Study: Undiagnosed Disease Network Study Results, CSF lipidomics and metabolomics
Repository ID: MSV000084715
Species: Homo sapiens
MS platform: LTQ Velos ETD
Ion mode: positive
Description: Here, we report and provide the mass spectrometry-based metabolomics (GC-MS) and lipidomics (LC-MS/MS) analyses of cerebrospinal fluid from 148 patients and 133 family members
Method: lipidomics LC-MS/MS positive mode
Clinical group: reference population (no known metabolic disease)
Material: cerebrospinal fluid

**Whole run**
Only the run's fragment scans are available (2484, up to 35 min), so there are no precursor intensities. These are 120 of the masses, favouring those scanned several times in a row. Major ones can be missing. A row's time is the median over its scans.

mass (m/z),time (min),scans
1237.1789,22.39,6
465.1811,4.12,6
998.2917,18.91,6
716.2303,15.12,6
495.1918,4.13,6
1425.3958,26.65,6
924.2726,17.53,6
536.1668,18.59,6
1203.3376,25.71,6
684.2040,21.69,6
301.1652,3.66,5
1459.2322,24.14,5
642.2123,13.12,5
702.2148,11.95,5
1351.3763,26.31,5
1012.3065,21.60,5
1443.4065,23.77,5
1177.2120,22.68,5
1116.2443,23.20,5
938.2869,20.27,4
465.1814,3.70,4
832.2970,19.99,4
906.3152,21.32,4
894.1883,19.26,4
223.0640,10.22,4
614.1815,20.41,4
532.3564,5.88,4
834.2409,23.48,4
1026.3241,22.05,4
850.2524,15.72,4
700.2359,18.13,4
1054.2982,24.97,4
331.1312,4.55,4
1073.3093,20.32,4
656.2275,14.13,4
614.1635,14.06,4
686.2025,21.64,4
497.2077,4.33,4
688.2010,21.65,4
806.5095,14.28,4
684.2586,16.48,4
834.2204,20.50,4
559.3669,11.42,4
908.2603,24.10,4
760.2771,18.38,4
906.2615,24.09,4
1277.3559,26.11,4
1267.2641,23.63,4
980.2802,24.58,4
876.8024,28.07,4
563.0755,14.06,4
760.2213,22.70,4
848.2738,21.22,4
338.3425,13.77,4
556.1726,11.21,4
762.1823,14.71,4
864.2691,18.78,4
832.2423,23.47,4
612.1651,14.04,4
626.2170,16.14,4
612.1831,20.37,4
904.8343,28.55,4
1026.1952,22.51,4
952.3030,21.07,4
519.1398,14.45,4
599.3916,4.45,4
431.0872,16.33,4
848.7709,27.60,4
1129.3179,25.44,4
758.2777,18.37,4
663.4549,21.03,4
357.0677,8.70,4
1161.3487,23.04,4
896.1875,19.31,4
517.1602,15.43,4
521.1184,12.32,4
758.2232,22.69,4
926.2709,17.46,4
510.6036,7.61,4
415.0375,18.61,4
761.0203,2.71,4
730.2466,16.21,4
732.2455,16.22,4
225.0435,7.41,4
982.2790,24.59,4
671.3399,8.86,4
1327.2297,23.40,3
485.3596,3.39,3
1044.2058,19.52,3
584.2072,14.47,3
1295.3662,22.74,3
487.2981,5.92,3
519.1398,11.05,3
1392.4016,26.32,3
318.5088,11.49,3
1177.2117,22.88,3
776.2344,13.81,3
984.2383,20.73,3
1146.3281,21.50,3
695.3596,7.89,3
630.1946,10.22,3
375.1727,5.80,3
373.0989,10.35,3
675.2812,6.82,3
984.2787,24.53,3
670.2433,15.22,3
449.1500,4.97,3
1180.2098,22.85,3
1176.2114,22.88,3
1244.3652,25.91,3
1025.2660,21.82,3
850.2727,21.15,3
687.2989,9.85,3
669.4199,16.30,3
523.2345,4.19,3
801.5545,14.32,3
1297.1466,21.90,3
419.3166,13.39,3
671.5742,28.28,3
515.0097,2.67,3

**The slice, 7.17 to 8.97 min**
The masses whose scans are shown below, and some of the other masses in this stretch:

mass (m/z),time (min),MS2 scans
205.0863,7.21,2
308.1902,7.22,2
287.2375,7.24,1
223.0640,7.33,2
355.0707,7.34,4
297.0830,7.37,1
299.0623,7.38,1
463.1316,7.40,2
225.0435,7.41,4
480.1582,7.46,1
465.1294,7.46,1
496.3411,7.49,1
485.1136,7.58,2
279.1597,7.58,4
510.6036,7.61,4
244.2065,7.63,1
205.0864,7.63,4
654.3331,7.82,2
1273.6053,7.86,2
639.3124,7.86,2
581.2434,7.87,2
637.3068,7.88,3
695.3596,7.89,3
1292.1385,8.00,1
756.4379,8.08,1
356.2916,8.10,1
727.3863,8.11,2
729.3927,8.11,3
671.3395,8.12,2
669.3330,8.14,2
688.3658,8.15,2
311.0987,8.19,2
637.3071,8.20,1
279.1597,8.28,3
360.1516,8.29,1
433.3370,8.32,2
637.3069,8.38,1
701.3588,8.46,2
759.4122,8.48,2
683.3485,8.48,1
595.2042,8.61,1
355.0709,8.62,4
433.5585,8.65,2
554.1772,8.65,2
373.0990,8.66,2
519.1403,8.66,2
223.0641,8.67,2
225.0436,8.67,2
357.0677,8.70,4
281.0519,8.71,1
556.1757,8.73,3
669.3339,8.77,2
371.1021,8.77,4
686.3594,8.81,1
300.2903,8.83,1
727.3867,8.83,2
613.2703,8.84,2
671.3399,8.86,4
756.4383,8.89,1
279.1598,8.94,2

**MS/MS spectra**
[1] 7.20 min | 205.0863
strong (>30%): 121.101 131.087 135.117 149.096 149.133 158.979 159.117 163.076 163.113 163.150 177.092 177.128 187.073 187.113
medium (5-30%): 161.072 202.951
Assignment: Ion formula probably C12H13O3+. This scan alone may not settle the call.

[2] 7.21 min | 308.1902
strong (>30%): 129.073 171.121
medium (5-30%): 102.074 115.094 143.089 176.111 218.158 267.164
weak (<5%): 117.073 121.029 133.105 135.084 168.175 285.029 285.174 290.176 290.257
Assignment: Candidate ion formulas, none certain: C14H30NO4S+, score 0.73. The first would be C14H29NO4S as [M+H]+. Assuming C14H30NO4S+: peaks explained: 218.158 C11H24NOS+, 176.111 C8H18NOS+, 171.121 C10H19S+, 143.089 C8H15S+, 133.105 C7H17S+, 129.073 C7H13S+.

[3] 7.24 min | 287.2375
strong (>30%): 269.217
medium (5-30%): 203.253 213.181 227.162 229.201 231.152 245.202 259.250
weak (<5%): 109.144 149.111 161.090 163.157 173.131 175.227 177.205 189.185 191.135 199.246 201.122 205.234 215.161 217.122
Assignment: The ion is C20H31O+. This scan alone may not settle the call. Much of the strong signal is not assigned to this ion.

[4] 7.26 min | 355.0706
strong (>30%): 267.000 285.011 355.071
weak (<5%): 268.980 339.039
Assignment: Likely siloxane background ion.

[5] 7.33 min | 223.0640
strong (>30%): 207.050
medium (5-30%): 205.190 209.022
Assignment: Likely siloxane background ion. This scan alone may not settle the call.

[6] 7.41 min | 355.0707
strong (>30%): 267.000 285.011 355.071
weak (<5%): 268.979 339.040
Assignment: Likely siloxane background ion.

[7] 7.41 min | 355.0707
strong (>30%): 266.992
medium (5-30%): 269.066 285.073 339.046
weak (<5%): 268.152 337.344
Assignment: Likely siloxane background ion. This scan alone may not settle the call.

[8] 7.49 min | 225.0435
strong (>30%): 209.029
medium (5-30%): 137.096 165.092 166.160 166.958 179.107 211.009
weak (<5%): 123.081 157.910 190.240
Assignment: Unassigned.

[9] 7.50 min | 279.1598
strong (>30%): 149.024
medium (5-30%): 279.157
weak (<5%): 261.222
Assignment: Tentatively Dibutyl phthalate, CCCCOC(=O)c1ccccc1C(=O)OCCCC or a related isomer (C16H22O4, [M+H]+).
Fragment ions:
  149.024 = C8H5O3+
  279.157 = C16H23O4+ (precursor)

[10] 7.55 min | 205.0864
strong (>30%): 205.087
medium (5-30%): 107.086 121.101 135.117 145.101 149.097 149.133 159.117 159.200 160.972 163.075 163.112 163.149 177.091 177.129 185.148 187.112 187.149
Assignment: Ion formula probably C12H13O3+. This scan alone may not settle the call.

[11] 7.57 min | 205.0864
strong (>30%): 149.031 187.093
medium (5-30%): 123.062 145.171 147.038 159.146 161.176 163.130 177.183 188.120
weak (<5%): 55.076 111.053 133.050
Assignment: Ion formula probably C12H13O3+. This scan alone may not settle the call. Much of the strong signal is not assigned to this ion.

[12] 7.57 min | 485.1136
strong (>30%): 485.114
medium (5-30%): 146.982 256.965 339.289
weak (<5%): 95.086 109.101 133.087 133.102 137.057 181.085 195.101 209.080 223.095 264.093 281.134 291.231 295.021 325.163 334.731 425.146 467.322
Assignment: Small ions: 133.102 C10H13+, 133.087 C6H13O3+, 109.101 C8H13+, 95.086 C7H11+. Often a marker: 133.087 (polyethylene glycol unit); isomers are possible.

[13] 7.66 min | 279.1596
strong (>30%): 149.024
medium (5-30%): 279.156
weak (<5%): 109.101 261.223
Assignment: Tentatively Dibutyl phthalate, CCCCOC(=O)c1ccccc1C(=O)OCCCC or a related isomer (C16H22O4, [M+H]+).
Fragment ions:
  149.024 = C8H5O3+

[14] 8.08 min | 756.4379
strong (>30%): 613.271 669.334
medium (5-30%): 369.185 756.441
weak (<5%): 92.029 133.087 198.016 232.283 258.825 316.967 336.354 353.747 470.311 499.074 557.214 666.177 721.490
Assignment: Candidate ion formulas, none certain: C35H66NO16+, score 0.49.

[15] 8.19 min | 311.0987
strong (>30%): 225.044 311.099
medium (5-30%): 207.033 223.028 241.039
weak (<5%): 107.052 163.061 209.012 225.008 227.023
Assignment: Likely siloxane background ion.

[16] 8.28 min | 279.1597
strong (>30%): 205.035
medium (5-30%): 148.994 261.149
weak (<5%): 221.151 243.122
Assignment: The ion is C16H23O4+. This scan alone may not settle the call. Much of the strong signal is not assigned to this ion.

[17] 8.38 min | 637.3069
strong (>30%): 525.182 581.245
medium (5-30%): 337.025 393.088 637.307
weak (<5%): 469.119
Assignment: Losses from the precursor: C4H8 to 581.245. Candidate ion formulas, none certain: C29H49O15+, score 0.85. The first would be C29H48O15 as [M+H]+. Assuming C29H49O15+: assigned ions: 581.245 C25H41O15+, 525.182 C21H33O15+, 469.119 C17H25O15+, 393.088 C11H21O15+.

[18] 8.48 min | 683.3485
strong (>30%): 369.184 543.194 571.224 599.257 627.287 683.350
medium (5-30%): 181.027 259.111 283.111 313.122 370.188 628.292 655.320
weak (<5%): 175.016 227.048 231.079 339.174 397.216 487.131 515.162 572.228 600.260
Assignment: Ion formula probably C35H57O9P2+. Another ion of the same compound would help confirm this.
Fragment ions:
  181.027 = C5H10O5P+
  259.111 = C12H20O4P+
  283.111 = C14H20O4P+
  313.122 = C15H22O5P+
  543.194 = C25H37O9P2+
  571.224 = C27H41O9P2+
  599.257 = C29H45O9P2+
  627.287 = C31H49O9P2+
  655.320 = C33H53O9P2+
  683.350 = C35H57O9P2+ (precursor)

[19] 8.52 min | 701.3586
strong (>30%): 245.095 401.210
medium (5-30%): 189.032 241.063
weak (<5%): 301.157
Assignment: Ion formula probably C35H59O10P2+.
Fragment ions:
  189.032 = C7H10O4P+
  241.063 = C11H14O4P+
  245.095 = C11H18O4P+
  401.210 = C20H34O6P+

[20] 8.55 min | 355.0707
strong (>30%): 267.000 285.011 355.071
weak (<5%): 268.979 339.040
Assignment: Likely siloxane background ion.

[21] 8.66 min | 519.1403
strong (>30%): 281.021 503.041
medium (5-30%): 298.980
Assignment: Likely siloxane background ion. This scan alone may not settle the call.

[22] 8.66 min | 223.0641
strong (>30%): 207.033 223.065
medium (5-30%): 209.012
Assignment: Likely siloxane background ion. This scan alone may not settle the call.

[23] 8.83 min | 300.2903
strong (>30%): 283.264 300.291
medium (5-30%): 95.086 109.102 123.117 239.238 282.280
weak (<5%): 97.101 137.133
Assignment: [M+H]+ of C18H37NO2; probably Palmitoylethanolamide, CCCCCCCCCCCCCCCC(=O)NCCO or a near isomer.
Fragment ions:
  95.086 = C7H11+
  109.102 = C8H13+
  123.117 = C9H15+
  239.238 = C16H31O+
  282.280 = C18H36NO+
  283.264 = C18H35O2+
  300.291 = C18H38NO2+ (precursor)

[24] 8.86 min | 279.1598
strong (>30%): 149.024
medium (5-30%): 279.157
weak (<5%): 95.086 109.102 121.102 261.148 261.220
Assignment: Tentatively Dibutyl phthalate, CCCCOC(=O)c1ccccc1C(=O)OCCCC or a related isomer (C16H22O4, [M+H]+).
Fragment ions:
  149.024 = C8H5O3+
  279.157 = C16H23O4+ (precursor)

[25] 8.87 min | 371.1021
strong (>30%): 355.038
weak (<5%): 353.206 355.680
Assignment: Likely siloxane background ion. This scan alone may not settle the call.

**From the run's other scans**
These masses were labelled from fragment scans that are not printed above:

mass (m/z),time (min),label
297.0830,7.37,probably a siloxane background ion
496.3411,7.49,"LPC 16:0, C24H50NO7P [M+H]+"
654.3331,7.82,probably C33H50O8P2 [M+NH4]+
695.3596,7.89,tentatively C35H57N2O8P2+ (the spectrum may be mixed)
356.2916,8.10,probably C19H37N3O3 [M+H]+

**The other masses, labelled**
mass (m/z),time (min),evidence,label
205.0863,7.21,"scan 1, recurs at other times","tentatively C12H13O3+ (perhaps background, or a peak's tail)"
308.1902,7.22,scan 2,unknown
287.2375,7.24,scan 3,probably C20H31O+ (the spectrum may be mixed)
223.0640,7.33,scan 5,probably a siloxane background ion
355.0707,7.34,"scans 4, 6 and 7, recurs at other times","probably a siloxane background ion (perhaps background, or a peak's tail)"
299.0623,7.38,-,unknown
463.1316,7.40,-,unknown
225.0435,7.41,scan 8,unknown
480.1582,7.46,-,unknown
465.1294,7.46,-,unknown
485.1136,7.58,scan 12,unknown
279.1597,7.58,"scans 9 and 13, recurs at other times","tentatively Dibutyl phthalate or an isomer, C16H22O4 [M+H]+, usually a lab contaminant (perhaps background, or a peak's tail)"
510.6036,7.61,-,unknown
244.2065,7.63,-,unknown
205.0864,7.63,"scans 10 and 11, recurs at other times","tentatively C12H13O3+ (perhaps background, or a peak's tail)"
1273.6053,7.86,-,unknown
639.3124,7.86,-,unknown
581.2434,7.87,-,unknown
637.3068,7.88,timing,probably [M+H]+ of the molecule that gives 654.3331 (C33H50O8P2)
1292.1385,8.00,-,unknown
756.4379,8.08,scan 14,unknown
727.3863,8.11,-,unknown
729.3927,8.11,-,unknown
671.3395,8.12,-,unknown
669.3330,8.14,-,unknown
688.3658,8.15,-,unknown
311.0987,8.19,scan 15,probably a siloxane background ion
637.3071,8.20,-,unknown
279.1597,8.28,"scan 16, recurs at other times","probably C16H23O4+ (the spectrum may be mixed) (perhaps background, or a peak's tail)"
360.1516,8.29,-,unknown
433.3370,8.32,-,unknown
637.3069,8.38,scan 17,unknown
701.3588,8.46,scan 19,tentatively C35H59O10P2+
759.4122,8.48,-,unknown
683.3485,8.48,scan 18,tentatively C35H57O9P2+
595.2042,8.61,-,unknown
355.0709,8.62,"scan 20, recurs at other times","probably a siloxane background ion (perhaps background, or a peak's tail)"
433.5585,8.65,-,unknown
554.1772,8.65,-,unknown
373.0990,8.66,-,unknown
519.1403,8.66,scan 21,probably a siloxane background ion
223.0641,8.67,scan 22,probably a siloxane background ion
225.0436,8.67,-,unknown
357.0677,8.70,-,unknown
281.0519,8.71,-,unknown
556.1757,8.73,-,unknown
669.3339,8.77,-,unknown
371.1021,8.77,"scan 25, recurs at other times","probably a siloxane background ion (perhaps background, or a peak's tail)"
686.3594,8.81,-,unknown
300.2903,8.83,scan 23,"likely Palmitoylethanolamide or an isomer, C18H37NO2 [M+H]+"
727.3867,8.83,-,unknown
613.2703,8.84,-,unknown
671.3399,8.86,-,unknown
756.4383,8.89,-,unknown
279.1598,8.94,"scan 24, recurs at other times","tentatively Dibutyl phthalate or an isomer, C16H22O4 [M+H]+, usually a lab contaminant (perhaps background, or a peak's tail)"

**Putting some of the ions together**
- At 7.82 min, 2 masses probably come from one molecule, C33H50O8P2: 654.3331 [M+NH4]+ and 637.3068 [M+H]+.